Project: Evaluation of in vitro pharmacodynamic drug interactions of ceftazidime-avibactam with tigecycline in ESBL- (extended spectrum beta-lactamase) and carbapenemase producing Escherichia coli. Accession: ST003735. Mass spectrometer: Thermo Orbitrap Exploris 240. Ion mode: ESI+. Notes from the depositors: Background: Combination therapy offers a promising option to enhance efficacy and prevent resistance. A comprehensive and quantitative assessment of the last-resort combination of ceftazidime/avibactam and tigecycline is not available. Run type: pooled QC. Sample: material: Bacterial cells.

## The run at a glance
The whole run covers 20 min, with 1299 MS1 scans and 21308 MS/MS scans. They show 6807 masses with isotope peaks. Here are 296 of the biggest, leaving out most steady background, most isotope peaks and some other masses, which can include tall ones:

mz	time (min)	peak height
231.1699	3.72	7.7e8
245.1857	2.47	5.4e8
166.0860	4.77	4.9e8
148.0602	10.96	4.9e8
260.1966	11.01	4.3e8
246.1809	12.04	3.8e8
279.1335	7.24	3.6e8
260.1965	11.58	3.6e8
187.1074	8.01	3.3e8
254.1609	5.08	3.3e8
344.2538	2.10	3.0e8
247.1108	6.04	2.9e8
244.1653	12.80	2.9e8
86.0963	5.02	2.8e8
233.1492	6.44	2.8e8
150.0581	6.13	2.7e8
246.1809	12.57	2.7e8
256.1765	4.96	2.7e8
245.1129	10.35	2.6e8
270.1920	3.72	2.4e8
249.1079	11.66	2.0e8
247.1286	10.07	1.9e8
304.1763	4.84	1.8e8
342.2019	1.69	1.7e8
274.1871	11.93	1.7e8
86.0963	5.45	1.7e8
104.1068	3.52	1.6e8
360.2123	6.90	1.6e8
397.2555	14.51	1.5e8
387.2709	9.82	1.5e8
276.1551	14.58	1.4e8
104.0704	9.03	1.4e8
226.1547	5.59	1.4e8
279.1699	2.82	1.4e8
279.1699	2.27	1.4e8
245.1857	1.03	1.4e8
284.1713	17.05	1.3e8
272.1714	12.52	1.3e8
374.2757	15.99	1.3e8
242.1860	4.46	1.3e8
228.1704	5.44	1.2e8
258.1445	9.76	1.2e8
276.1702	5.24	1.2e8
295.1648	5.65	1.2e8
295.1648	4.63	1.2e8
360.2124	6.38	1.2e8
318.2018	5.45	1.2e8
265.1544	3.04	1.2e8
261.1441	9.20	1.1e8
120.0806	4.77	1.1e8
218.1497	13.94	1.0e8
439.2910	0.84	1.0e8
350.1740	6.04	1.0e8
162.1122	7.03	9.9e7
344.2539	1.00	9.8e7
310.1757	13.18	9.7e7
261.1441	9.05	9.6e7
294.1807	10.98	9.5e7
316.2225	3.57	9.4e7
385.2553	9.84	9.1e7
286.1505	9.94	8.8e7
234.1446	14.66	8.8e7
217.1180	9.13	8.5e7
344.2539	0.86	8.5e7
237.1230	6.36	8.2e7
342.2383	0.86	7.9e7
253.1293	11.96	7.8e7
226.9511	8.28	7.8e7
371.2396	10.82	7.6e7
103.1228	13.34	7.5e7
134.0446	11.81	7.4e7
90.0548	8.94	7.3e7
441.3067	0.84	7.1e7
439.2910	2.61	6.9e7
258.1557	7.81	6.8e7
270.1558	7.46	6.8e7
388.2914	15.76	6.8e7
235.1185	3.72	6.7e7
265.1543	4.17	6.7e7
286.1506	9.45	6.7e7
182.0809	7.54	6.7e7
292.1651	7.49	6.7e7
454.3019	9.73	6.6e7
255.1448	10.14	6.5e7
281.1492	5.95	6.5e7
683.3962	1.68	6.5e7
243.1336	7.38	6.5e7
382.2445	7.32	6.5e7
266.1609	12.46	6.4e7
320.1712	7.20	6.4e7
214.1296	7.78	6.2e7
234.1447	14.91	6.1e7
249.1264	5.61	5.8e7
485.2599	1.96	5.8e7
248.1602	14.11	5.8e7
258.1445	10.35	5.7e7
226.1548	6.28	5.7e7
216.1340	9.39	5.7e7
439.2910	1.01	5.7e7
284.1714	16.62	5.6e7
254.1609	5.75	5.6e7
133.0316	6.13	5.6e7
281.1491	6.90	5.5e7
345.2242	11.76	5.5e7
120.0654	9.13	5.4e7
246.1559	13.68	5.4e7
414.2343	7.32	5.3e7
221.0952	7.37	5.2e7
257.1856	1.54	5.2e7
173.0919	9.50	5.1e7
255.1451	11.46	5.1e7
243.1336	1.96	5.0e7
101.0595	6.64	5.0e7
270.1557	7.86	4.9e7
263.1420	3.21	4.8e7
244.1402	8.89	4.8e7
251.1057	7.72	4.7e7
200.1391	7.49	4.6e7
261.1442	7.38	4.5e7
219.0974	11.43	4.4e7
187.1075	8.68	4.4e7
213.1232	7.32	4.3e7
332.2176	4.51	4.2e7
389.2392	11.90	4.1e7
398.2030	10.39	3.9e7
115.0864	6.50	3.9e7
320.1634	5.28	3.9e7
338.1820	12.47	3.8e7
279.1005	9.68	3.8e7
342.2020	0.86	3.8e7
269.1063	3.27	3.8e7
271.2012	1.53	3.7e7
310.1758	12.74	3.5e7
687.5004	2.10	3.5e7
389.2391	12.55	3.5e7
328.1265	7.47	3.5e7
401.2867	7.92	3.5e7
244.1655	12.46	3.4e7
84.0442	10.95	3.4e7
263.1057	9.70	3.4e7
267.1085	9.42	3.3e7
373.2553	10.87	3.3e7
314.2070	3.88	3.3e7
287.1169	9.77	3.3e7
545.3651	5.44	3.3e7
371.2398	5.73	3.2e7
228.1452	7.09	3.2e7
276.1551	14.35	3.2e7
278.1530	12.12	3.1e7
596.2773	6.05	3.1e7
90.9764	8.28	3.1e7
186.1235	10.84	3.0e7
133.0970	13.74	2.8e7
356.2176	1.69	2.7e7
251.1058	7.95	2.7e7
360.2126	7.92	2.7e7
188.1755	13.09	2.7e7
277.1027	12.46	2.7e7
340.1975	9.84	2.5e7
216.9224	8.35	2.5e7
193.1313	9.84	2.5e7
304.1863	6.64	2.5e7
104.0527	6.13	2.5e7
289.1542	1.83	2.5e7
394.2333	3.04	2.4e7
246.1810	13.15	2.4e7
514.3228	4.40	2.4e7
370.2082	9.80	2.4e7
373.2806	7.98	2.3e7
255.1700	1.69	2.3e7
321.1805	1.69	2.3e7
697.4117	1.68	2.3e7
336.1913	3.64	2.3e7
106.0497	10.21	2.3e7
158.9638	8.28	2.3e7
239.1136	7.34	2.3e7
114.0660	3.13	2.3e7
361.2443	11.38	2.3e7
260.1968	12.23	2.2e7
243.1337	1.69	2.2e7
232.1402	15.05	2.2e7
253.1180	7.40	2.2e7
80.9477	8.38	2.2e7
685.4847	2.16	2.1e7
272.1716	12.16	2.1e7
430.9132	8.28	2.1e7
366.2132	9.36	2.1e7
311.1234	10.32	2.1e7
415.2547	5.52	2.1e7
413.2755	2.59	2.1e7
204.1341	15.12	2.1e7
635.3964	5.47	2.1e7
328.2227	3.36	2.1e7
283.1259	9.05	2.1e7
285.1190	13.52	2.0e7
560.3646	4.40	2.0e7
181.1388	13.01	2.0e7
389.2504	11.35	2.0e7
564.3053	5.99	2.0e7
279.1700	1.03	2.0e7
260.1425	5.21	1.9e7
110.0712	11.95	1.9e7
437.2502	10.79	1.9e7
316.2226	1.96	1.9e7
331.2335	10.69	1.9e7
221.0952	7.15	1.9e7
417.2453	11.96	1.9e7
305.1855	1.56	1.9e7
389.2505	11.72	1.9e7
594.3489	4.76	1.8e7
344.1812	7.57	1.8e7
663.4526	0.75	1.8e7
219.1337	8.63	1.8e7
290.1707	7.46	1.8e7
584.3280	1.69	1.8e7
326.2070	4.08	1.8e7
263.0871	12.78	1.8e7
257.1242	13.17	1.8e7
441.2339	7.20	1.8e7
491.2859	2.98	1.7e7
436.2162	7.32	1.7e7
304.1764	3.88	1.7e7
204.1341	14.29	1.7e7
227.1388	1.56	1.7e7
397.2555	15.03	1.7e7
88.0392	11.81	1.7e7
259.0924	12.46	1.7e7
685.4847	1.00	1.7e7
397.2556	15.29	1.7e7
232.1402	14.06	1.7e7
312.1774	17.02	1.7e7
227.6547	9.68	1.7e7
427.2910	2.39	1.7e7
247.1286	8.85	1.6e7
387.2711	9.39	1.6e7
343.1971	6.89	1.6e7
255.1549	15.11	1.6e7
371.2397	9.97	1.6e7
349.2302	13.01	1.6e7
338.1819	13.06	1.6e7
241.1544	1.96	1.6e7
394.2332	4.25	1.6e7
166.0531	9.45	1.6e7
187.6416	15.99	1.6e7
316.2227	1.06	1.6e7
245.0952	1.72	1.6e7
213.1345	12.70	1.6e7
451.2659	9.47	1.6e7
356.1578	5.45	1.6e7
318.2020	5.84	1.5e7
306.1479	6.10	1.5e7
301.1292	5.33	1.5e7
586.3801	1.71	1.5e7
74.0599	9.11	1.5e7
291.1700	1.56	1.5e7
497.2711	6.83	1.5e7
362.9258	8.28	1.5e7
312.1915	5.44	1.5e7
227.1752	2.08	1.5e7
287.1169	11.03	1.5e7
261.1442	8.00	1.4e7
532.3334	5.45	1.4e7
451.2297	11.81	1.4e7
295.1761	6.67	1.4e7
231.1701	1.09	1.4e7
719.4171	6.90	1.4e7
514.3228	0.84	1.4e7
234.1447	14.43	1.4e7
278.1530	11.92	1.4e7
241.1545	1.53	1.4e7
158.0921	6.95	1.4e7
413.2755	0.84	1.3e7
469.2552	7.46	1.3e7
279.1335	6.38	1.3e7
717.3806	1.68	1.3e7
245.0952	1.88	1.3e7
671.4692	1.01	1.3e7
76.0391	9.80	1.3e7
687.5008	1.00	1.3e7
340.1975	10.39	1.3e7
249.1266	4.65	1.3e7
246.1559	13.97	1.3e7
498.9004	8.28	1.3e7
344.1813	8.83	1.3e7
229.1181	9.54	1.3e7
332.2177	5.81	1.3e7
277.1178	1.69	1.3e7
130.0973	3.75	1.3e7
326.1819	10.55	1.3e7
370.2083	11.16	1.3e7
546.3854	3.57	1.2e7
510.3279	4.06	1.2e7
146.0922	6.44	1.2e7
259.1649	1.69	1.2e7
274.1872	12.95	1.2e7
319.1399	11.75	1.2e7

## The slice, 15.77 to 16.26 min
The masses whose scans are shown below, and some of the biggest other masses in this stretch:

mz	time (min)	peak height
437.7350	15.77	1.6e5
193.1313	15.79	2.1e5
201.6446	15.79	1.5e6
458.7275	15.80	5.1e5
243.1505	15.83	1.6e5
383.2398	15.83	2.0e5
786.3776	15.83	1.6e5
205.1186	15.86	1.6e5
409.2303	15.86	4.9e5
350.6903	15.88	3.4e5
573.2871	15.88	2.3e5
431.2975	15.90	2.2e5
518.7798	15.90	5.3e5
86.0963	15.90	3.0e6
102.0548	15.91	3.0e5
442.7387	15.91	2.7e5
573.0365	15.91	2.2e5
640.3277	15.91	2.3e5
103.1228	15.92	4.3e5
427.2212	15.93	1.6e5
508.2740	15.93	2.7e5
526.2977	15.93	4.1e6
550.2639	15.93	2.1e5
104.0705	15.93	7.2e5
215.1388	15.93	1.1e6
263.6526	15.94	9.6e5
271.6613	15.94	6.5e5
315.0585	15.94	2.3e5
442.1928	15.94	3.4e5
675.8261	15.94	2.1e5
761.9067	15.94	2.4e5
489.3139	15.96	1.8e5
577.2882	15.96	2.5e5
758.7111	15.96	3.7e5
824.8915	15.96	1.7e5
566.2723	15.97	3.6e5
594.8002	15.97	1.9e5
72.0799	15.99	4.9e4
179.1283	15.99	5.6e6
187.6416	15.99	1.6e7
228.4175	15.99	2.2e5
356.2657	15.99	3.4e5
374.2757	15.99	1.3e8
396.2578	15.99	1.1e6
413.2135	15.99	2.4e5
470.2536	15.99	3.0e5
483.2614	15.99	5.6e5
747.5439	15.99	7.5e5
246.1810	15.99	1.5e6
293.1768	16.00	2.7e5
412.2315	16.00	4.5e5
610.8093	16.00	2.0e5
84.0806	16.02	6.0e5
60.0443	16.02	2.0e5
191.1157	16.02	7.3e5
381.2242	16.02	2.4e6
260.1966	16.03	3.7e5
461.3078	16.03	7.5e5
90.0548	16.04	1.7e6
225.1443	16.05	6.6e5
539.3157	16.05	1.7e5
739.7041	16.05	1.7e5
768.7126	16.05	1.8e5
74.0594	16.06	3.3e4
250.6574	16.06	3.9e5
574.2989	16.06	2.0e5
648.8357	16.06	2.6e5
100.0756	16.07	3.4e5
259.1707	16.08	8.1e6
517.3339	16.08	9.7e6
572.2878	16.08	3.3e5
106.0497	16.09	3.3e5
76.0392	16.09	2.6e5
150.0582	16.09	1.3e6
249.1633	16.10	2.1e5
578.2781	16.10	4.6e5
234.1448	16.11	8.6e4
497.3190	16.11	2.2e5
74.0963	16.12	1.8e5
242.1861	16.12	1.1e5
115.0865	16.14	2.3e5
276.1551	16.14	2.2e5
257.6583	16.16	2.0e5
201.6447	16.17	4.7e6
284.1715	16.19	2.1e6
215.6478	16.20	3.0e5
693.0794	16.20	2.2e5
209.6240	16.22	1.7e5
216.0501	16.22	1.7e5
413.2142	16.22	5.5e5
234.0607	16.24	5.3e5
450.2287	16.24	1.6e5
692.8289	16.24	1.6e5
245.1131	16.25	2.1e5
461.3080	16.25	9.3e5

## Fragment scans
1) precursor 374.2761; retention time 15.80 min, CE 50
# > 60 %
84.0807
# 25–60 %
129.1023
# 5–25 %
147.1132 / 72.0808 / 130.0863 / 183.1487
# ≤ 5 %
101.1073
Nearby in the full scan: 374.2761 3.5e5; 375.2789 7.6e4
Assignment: [M+H]+ of C17H35N5O4; a weak lead is lysylvalyllysine, CC(C)C(NC(=O)C(N)CCCCN)C(=O)NC(CCCCN)C(=O)O or something close to it.
Peak formulas, by exact mass: 72.0808 = C4H10N+; 84.0807 = C5H10N+; 129.1023 = C6H13N2O+; 130.0863 = C6H12NO2+; 147.1132 = C6H15N2O2+; 183.1487 = C10H19N2O+

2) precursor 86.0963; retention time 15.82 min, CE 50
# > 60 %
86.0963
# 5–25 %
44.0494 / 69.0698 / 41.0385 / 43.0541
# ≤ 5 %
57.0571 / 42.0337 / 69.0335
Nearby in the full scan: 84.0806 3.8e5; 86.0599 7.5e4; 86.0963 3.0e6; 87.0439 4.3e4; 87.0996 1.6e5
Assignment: The ion is C5H12N+. Possibly formed in the source.
Peak formulas, by exact mass: 41.0385 = C3H5+; 42.0337 = C2H4N+; 43.0541 = C3H7+; 44.0494 = C2H6N+; 69.0698 = C5H9+; 86.0963 = C5H12N+ precursor

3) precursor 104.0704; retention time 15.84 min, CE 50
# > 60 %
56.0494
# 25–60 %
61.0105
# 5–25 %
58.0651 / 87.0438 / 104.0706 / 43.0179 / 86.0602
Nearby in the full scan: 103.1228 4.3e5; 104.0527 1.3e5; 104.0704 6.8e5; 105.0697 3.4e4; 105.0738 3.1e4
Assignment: Ion C4H10NO2+, likely [M+H]+ of C4H9NO2; structure open.
Peak formulas, by exact mass: 43.0179 = C2H3O+; 56.0494 = C3H6N+; 58.0651 = C3H8N+; 86.0602 = C4H8NO+; 87.0438 = C4H7O2+; 104.0706 = C4H10NO2+ precursor
Ranked candidates for C4H9NO2 [M+H]+: (3-aminooxetan-3-yl)methanol, NC1(CO)COC1, p=0.11; something else, p=0.89

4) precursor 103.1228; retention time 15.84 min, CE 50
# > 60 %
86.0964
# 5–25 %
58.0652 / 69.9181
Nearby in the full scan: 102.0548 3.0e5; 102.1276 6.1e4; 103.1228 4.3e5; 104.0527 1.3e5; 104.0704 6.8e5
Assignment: Ion C5H15N2+, likely [M+H]+ of C5H14N2; structure open.
Peak formulas, by exact mass: 58.0652 = C3H8N+; 86.0964 = C5H12N+

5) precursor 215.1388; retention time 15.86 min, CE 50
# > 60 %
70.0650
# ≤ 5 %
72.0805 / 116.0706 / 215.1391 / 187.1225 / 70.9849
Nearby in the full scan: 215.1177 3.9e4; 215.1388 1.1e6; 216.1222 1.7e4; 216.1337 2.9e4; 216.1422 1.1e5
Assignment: [M+H]+ of C10H18N2O3; probably H-Pro-Val-OH, CC(C)C(NC(=O)C1CCCN1)C(=O)O or a near isomer. Likely class: Carboxylic acids and derivatives.
Peak formulas, by exact mass: 70.0650 = C4H8N+; 215.1391 = C10H19N2O3+ precursor

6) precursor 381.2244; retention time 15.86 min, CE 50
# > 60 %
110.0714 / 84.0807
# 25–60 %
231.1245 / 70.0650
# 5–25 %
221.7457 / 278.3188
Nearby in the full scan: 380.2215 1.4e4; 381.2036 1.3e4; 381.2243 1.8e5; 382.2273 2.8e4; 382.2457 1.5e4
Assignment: Ion C17H29N6O4+, likely [M+H]+ of C17H28N6O4; structure open.
Peak formulas, by exact mass: 70.0650 = C4H8N+; 84.0807 = C5H10N+; 110.0714 = C5H8N3+; 231.1245 = C12H15N4O+
Ranked candidates for C17H28N6O4 [M+H]+: NCCCCC(N)C(=O)NC(Cc1cnc[nH]1)C(=O)N1CCCC1C(=O)O, p=0.46; something else, p=0.54

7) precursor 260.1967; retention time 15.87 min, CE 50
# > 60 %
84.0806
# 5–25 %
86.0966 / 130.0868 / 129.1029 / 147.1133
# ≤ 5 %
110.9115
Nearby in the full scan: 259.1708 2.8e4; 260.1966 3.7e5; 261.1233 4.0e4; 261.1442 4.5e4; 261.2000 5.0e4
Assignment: Level 2: H-Lys-Leu-OH | C12H25N3O3 | [M+H]+ | CC(C)CC(NC(=O)C(N)CCCCN)C(=O)O Alternative with the same formula: Lysyl-Isoleucine (CCC(C)C(NC(=O)C(N)CCCCN)C(=O)O).
Peak formulas, by exact mass: 84.0806 = C5H10N+; 86.0966 = C5H12N+; 129.1029 = C6H13N2O+; 130.0868 = C6H12NO2+; 147.1133 = C6H15N2O2+

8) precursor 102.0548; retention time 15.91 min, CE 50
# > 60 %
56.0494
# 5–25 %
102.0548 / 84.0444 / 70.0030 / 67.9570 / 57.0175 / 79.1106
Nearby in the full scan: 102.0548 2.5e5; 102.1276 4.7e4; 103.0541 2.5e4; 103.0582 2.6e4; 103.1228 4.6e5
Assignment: The ion is C4H8NO2+. Possibly formed in the source.
Peak formulas, by exact mass: 56.0494 = C3H6N+; 84.0444 = C4H6NO+; 102.0548 = C4H8NO2+ precursor

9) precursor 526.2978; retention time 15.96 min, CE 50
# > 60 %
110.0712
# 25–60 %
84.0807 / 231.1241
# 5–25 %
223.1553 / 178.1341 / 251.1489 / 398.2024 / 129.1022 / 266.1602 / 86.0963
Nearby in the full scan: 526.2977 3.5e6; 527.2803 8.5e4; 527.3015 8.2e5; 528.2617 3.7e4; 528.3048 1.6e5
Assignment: Ion C23H40N7O7+, likely [M+H]+ of C23H39N7O7; structure open. Likely class: Polypeptides.
Peak formulas, by exact mass: 84.0807 = C5H10N+; 86.0963 = C5H12N+; 110.0712 = C5H8N3+; 129.1022 = C6H13N2O+; 178.1341 = C10H16N3+; 223.1553 = C11H19N4O+; 231.1241 = C12H15N4O+; 251.1489 = C11H23O6+; 398.2024 = C17H28N5O6+
Ranked candidates for C23H39N7O7 [M+H]+: CCC(C)C(NC(=O)C(Cc1cnc[nH]1)NC(=O)C(N)CCCCN)C(=O)NC(CCC(=O)O)C(=O)O (in silico), p=0.09; CC(C)CC(NC(=O)C(Cc1cnc[nH]1)NC(=O)C(N)CCCCN)C(=O)NC(CCC(=O)O)C(=O)O (in silico), p=0.08; something else, p=0.83

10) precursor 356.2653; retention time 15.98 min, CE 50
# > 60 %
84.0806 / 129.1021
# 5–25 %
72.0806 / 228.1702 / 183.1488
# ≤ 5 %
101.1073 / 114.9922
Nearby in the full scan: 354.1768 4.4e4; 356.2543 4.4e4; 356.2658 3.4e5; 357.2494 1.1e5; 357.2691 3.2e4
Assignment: The ion is C17H34N5O3+. This ion alone may not settle the call.
Peak formulas, by exact mass: 72.0806 = C4H10N+; 84.0806 = C5H10N+; 129.1021 = C6H13N2O+; 183.1488 = C10H19N2O+; 228.1702 = C11H22N3O2+

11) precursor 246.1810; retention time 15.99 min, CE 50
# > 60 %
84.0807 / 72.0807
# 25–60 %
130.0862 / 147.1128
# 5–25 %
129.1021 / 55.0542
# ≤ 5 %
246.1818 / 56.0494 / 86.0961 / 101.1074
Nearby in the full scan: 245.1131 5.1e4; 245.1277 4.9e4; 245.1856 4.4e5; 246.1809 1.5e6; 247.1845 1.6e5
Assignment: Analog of Lysyl-Isoleucine (CCC(C)C(NC(=O)C(N)CCCCN)C(=O)O); mass difference -14.0157, -CH2. (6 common, 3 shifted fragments) That gives C11H23N3O3 ([M+H]+). The formula is firmer than the structure.
Peak formulas, by exact mass: 55.0542 = C4H7+; 56.0494 = C3H6N+; 72.0807 = C4H10N+; 84.0807 = C5H10N+; 86.0961 = C5H12N+; 101.1074 = C5H13N2+; 129.1021 = C6H13N2O+; 130.0862 = C6H12NO2+; 147.1128 = C6H15N2O2+; 246.1818 = C11H24N3O3+ precursor

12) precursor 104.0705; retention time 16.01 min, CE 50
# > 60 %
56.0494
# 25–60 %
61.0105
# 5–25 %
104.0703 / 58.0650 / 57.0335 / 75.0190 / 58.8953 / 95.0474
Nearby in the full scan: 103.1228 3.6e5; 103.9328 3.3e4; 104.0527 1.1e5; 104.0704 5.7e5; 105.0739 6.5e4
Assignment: The ion is C4H10NO2+. Possibly formed in the source.
Peak formulas, by exact mass: 56.0494 = C3H6N+; 57.0335 = C3H5O+; 58.0650 = C3H8N+; 104.0703 = C4H10NO2+ precursor

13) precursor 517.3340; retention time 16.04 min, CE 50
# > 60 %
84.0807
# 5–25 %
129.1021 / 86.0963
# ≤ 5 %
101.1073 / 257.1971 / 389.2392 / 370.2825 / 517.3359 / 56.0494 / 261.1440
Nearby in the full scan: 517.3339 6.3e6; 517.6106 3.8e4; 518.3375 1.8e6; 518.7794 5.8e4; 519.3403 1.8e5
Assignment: Ion C23H45N6O7+, likely [M+H]+ of C23H44N6O7; structure open. Likely class: Polypeptides.
Peak formulas, by exact mass: 84.0807 = C5H10N+; 86.0963 = C5H12N+; 101.1073 = C5H13N2+; 129.1021 = C6H13N2O+; 517.3359 = C23H45N6O7+ precursor

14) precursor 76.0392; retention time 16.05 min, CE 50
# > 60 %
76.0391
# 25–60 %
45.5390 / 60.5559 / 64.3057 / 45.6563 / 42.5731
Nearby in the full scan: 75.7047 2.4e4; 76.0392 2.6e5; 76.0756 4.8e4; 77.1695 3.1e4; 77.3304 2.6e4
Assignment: Tentative composition C2H6NO2+. This scan alone may not settle the call. Much of the strong signal is not assigned to this ion.

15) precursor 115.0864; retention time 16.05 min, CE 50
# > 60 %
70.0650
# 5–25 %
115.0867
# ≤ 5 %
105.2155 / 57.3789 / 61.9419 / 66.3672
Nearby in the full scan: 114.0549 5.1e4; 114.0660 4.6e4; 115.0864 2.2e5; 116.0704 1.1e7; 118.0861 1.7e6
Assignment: The ion is C5H11N2O+. Likely class: Carboxylic acids and derivatives. This scan alone may not settle the call.
Peak formulas, by exact mass: 70.0650 = C4H8N+; 115.0867 = C5H11N2O+ precursor

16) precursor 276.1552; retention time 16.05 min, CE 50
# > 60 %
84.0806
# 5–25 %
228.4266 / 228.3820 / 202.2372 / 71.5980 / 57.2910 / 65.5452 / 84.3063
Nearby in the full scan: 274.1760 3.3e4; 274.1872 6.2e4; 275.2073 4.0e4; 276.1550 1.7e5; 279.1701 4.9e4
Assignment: Tentative composition C11H22N3O5+. This scan alone may not settle the call.
Peak formulas, by exact mass: 84.0806 = C5H10N+
Ranked candidates for C11H21N3O5 [M+H]+: lysylglutamic acid, NCCCCC(N)C(=O)NC(CCC(=O)O)C(=O)O, p=0.25; gamma-Glutamyllysine, NCCCCC(NC(=O)CCC(N)C(=O)O)C(=O)O, p=0.06; something else, p=0.69

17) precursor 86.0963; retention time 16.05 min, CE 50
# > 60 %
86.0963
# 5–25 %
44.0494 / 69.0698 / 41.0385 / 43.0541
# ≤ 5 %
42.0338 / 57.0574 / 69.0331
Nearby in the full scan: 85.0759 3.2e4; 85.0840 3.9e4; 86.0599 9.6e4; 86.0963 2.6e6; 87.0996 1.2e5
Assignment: The ion is C5H12N+. Possibly formed in the source.
Peak formulas, by exact mass: 41.0385 = C3H5+; 42.0338 = C2H4N+; 43.0541 = C3H7+; 44.0494 = C2H6N+; 69.0698 = C5H9+; 86.0963 = C5H12N+ precursor

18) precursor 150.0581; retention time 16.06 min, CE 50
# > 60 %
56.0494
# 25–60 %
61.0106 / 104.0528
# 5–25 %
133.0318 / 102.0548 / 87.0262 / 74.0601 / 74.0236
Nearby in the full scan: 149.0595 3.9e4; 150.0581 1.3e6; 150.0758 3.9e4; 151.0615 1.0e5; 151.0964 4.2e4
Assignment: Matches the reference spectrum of Methionine. Formula C5H11NO2S, ion [M+H]+, structure CSCCC(N)C(=O)O.
Peak formulas, by exact mass: 56.0494 = C3H6N+; 61.0106 = C2H5S+; 74.0236 = C2H4NO2+; 74.0601 = C3H8NO+; 87.0262 = C4H7S+; 102.0548 = C4H8NO2+; 104.0528 = C4H10NS+; 133.0318 = C5H9O2S+

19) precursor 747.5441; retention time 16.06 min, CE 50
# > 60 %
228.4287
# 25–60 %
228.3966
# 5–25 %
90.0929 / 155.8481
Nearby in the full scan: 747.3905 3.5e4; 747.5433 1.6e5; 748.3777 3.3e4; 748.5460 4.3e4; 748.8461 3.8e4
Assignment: This mass peaks at the same time as that of scan 1, and together they fit one molecule, C17H35N5O4, as [M+H]+ there and [2M+H]+ here. That would make the ion C34H71N10O8+.

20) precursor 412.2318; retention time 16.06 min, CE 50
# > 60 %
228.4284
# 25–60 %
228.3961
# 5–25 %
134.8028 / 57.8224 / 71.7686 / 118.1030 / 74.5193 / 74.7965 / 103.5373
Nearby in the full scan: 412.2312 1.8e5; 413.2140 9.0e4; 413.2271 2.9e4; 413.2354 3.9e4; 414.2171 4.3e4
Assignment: This mass peaks at the same time as that of scan 1, and together they fit one molecule, C17H35N5O4, as [M+H]+ there and [M+K]+ here. That would make the ion C17H35KN5O4+.

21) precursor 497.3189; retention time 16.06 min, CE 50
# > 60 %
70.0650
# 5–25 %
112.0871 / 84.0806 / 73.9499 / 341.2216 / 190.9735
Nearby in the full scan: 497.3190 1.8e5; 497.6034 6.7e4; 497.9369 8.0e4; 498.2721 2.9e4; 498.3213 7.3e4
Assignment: [M+H]+ of C22H40N8O5; a weak lead is NCCCCC(NC(=O)C1CCCN1C(=O)C(N)CCCN=C(N)N)C(=O)N1CCCC1C(=O)O or something close to it. This scan alone may not settle the call.
Peak formulas, by exact mass: 70.0650 = C4H8N+; 84.0806 = C5H10N+; 112.0871 = C5H10N3+
Ranked candidates for C22H40N8O5 [M+H]+: NCCCCC(NC(=O)C1CCCN1C(=O)C(N)CCCN=C(N)N)C(=O)N1CCCC1C(=O)O, p=0.27; Postin, N=C(N)NCCCC(NC(=O)C(CCCCN)NC(=O)C1CCCN1C(=O)C1CCCN1)C(=O)O, p=0.05; something else, p=0.68

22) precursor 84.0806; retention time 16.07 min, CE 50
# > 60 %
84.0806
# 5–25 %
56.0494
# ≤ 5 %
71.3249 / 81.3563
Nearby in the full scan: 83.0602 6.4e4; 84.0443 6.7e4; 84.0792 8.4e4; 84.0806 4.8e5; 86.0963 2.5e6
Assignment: The ion is C5H10N+. This scan alone may not settle the call.
Peak formulas, by exact mass: 56.0494 = C3H6N+; 84.0806 = C5H10N+ precursor

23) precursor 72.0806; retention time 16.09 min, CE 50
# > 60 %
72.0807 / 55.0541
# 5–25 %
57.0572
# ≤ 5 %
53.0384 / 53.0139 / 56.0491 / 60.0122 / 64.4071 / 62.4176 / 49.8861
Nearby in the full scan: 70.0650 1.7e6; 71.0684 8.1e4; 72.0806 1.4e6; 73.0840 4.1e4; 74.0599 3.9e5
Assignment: The ion is C4H10N+. Possibly formed in the source.
Peak formulas, by exact mass: 55.0541 = C4H7+; 72.0807 = C4H10N+ precursor

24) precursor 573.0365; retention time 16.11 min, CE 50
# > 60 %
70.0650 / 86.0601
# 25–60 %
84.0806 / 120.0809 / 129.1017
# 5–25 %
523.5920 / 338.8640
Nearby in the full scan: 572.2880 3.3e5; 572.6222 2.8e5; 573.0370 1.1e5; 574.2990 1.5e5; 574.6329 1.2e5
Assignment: Small ions: 129.1017 C6H13N2O+, 120.0809 C8H10N+, 86.0601 C4H8NO+, 84.0806 C5H10N+, 70.0650 C4H8N+. The spectrum may be mixed.

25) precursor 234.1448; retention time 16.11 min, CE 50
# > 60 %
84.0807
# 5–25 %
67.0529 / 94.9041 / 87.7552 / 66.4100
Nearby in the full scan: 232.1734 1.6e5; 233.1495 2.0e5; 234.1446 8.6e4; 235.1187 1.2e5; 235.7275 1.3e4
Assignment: Ion C9H20N3O4+, likely [M+H]+ of C9H19N3O4; structure open. Likely class: Carboxylic acids and derivatives.
Peak formulas, by exact mass: 84.0807 = C5H10N+
Ranked candidates for C9H19N3O4 [M+H]+: Lysyl-serine, NCCCCC(N)C(=O)NC(CO)C(=O)O, p=0.27; Seryl-lysine, NCCCCC(NC(=O)C(N)CO)C(=O)O, p=0.05; something else, p=0.68

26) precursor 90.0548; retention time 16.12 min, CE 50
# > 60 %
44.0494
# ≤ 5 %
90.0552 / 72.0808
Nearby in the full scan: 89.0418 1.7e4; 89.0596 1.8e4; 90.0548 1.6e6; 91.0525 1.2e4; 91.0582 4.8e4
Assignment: [M+H]+ of C3H7NO2; best candidate, uncertain: Alanine, CC(N)C(=O)O. Likely class: Carboxylic acids and derivatives.
Peak formulas, by exact mass: 44.0494 = C2H6N+; 90.0552 = C3H8NO2+ precursor
Ranked candidates for C3H7NO2 [M+H]+: Alanine, CC(N)C(=O)O, p=0.51; Sarcosine, CNCC(=O)O, p=0.13; something else, p=0.36

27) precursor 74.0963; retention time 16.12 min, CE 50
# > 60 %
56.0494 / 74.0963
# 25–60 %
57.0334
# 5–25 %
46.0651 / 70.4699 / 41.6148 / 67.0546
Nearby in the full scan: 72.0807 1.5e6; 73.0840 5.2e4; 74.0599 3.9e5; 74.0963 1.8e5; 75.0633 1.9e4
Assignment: Tentative composition C4H12N+. The spectrum may be mixed.

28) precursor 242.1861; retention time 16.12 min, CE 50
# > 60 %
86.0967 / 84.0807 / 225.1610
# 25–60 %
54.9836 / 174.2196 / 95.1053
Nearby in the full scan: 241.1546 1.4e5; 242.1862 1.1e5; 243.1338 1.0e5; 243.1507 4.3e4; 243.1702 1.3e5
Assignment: [M+H-H2O]+ of C12H25N3O3; a weak lead is H-Lys-Leu-OH, CC(C)CC(NC(=O)C(N)CCCCN)C(=O)O or something close to it.

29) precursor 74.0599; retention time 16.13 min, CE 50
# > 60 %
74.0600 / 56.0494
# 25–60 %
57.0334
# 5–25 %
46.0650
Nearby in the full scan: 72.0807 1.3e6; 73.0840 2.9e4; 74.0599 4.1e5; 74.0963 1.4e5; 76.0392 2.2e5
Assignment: Ion C3H8NO+, likely [M+H]+ of C3H7NO; structure open.
Peak formulas, by exact mass: 46.0650 = C2H8N+; 56.0494 = C3H6N+; 57.0334 = C3H5O+; 74.0600 = C3H8NO+ precursor
Ranked candidates for C3H7NO [M+H]+: Aminoacetone, CC(=O)CN, p=0.39; Propanamide, CCC(N)=O, p=0.09; 2-aminoprop-2-en-1-ol, C=C(N)CO, p=0.03; something else, p=0.49

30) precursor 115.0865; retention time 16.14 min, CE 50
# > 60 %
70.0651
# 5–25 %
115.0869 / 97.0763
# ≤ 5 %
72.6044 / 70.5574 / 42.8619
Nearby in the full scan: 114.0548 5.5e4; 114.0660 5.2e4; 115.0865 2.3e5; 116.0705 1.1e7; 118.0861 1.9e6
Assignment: The ion is C5H11N2O+.
Peak formulas, by exact mass: 70.0651 = C4H8N+; 97.0763 = C5H9N2+; 115.0869 = C5H11N2O+ precursor
Ranked candidates: 3-aminopiperidin-2-one, NC1CCCNC1=O as [M+H]+, p=0.27; Ornithine, NCCCC(N)C(=O)O as [M+H-H2O]+, p=0.27; prolinamide, NC(=O)C1CCCN1 as [M+H]+, p=0.07; something else, p=0.39

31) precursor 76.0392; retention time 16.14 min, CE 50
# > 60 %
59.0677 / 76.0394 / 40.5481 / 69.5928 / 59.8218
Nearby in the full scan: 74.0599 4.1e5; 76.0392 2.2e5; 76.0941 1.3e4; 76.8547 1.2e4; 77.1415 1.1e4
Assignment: Tentative composition C2H6NO2+. This scan alone may not settle the call. Much of the strong signal is not assigned to this ion.

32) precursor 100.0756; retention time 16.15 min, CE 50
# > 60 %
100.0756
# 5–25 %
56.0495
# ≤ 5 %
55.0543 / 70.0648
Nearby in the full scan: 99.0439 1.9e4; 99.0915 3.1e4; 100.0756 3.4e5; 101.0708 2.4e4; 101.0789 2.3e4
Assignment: Ion C5H10NO+, likely [M+H]+ of C5H9NO; structure open.
Peak formulas, by exact mass: 55.0543 = C4H7+; 56.0495 = C3H6N+; 70.0648 = C4H8N+; 100.0756 = C5H10NO+ precursor

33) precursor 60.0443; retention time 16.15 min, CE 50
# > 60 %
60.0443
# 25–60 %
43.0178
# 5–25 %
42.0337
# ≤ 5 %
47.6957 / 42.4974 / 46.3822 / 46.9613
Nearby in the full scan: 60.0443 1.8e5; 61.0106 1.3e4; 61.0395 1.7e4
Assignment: Ion C2H6NO+, likely [M+H]+ of C2H5NO; structure open.
Peak formulas, by exact mass: 42.0337 = C2H4N+; 43.0178 = C2H3O+; 60.0443 = C2H6NO+ precursor
Ranked candidates for C2H5NO [M+H]+: N-Methylformamide, CNC=O, p=0.17; Aminoacetaldehyde, NCC=O, p=0.04; Acetamide, CC(N)=O, p=0.03; something else, p=0.76

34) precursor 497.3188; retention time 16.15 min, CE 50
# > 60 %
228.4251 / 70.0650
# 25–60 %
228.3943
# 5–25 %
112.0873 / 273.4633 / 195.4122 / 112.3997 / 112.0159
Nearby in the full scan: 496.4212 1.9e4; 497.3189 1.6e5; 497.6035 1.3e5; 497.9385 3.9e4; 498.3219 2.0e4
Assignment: Tentative composition C22H41N8O5+. This scan alone may not settle the call. Much of the strong signal is not assigned to this ion.

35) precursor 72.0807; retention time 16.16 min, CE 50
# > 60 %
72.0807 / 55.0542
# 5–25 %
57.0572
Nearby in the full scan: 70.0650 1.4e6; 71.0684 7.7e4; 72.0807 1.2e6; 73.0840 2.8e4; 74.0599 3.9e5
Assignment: The ion is C4H10N+. Possibly formed in the source.
Peak formulas, by exact mass: 55.0542 = C4H7+; 72.0807 = C4H10N+ precursor

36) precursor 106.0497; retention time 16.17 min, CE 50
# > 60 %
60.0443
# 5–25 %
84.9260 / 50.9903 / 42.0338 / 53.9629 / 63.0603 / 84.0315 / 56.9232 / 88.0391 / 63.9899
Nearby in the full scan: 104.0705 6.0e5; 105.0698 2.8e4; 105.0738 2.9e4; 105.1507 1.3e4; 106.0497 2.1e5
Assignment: Ion C3H8NO3+, likely [M+H]+ of C3H7NO3; structure open. Likely class: Carboxylic acids and derivatives.
Peak formulas, by exact mass: 42.0338 = C2H4N+; 60.0443 = C2H6NO+; 88.0391 = C3H6NO2+
Ranked candidates for C3H7NO3 [M+H]+: SERINE, NC(CO)C(=O)O, p=0.34; something else, p=0.66

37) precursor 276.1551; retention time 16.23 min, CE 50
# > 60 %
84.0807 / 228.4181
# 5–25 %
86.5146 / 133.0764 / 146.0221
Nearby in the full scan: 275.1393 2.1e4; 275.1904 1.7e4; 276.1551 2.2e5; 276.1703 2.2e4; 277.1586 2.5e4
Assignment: Ion C11H22N3O5+, likely [M+H]+ of C11H21N3O5; structure open. Likely class: Carboxylic acids and derivatives. This scan alone may not settle the call.
Peak formulas, by exact mass: 84.0807 = C5H10N+; 133.0764 = C8H9N2+
Ranked candidates for C11H21N3O5 [M+H]+: lysylglutamic acid, NCCCCC(N)C(=O)NC(CCC(=O)O)C(=O)O, p=0.48; gamma-Glutamyllysine, NCCCCC(NC(=O)CCC(N)C(=O)O)C(=O)O, p=0.03; something else, p=0.49

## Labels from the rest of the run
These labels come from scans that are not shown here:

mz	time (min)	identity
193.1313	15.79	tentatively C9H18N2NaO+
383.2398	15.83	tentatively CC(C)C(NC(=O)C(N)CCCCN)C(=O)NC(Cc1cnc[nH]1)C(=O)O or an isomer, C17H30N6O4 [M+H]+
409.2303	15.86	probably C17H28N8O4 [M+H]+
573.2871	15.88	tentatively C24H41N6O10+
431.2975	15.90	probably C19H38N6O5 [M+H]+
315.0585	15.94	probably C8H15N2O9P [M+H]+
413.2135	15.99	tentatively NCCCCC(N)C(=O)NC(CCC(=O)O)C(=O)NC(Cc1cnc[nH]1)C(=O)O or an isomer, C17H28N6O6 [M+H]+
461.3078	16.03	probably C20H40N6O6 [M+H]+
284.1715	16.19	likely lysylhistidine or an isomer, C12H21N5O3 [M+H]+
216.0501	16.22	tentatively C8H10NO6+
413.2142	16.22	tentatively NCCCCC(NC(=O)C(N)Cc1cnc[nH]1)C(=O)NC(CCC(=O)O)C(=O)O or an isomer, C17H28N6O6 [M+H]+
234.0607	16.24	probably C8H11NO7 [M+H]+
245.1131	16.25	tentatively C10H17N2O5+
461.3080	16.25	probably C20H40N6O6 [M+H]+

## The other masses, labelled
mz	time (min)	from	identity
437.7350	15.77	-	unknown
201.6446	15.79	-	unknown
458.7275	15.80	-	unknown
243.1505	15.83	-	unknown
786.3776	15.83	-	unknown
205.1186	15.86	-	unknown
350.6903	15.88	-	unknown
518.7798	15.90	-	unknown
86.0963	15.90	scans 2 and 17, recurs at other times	C5H12N+ (perhaps background, or a peak's tail)
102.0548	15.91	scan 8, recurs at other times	C4H8NO2+ (perhaps background, or a peak's tail)
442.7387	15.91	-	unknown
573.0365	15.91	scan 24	unknown
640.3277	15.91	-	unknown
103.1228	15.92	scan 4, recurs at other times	probably C5H14N2 [M+H]+ (perhaps background, or a peak's tail)
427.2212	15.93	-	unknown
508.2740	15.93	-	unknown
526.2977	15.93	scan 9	probably C23H39N7O7 [M+H]+
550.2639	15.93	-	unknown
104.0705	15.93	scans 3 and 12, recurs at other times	probably C4H9NO2 [M+H]+ (perhaps background, or a peak's tail)
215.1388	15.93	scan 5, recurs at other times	likely H-Pro-Val-OH or an isomer, C10H18N2O3 [M+H]+ (perhaps background, or a peak's tail)
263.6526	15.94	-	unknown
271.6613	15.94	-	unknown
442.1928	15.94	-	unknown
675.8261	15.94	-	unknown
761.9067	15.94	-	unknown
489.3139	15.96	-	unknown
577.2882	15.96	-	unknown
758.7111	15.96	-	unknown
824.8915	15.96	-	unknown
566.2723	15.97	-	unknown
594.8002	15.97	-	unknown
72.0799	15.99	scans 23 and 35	C4H10N+
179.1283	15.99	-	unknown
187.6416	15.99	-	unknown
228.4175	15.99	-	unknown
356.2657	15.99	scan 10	probably C17H34N5O3+
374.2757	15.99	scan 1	tentatively lysylvalyllysine or an isomer, C17H35N5O4 [M+H]+
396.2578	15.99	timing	probably [M+Na]+ of the molecule that gives 374.2757 (tentatively lysylvalyllysine or an isomer)
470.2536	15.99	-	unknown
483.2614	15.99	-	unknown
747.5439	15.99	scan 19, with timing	probably [2M+H]+ of the molecule that gives 374.2757 (tentatively lysylvalyllysine or an isomer)
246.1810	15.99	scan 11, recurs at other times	probably C11H23N3O3 [M+H]+ (perhaps background, or a peak's tail)
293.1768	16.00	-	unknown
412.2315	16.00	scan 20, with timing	probably [M+K]+ of the molecule that gives 374.2757 (tentatively lysylvalyllysine or an isomer)
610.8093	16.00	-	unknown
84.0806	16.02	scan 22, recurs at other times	probably C5H10N+ (perhaps background, or a peak's tail)
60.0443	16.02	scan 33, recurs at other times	probably C2H5NO [M+H]+ (perhaps background, or a peak's tail)
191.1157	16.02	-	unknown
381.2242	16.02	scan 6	probably C17H28N6O4 [M+H]+
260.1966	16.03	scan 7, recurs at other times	putatively H-Lys-Leu-OH or an isomer, C12H25N3O3 [M+H]+ (perhaps background, or a peak's tail)
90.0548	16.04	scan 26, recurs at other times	tentatively Alanine, C3H7NO2 [M+H]+ (perhaps background, or a peak's tail)
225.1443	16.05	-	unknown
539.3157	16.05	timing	probably [M+Na]+ of the molecule that gives 517.3339 (C23H44N6O7)
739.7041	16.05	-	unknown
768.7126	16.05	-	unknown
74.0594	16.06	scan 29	probably C3H7NO [M+H]+
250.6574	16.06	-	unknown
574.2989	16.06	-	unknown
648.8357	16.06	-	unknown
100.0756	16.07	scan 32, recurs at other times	probably C5H9NO [M+H]+ (perhaps background, or a peak's tail)
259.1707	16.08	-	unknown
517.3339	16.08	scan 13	probably C23H44N6O7 [M+H]+
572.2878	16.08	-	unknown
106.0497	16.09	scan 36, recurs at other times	probably C3H7NO3 [M+H]+ (perhaps background, or a peak's tail)
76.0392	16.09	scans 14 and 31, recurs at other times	tentatively C2H6NO2+ (the spectrum may be mixed) (perhaps background, or a peak's tail)
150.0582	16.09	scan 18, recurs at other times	putatively Methionine, C5H11NO2S [M+H]+ (perhaps background, or a peak's tail)
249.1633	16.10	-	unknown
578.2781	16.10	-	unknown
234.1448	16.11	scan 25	probably C9H19N3O4 [M+H]+
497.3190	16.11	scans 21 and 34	tentatively NCCCCC(NC(=O)C1CCCN1C(=O)C(N)CCCN=C(N)N)C(=O)N1CCCC1C(=O)O or an isomer, C22H40N8O5 [M+H]+
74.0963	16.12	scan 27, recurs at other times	tentatively C4H12N+ (the spectrum may be mixed) (perhaps background, or a peak's tail)
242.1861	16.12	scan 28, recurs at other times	tentatively H-Lys-Leu-OH or an isomer, C12H25N3O3 [M+H-H2O]+ (perhaps background, or a peak's tail)
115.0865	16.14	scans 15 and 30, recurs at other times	probably C5H11N2O+ (perhaps background, or a peak's tail)
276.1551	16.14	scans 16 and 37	probably C11H21N3O5 [M+H]+
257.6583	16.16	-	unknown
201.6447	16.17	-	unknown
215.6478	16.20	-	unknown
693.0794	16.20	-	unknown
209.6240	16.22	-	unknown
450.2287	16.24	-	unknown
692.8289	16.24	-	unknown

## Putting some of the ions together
- At 15.99 min, 4 masses probably come from one molecule, tentatively lysylvalyllysine or an isomer (C17H35N5O4): 374.2757 [M+H]+, 396.2578 [M+Na]+, 412.2315 [M+K]+ and 747.5439 [2M+H]+.
- At 16.08 min, 2 masses probably come from one molecule, C23H44N6O7: 517.3339 [M+H]+ and 539.3157 [M+Na]+.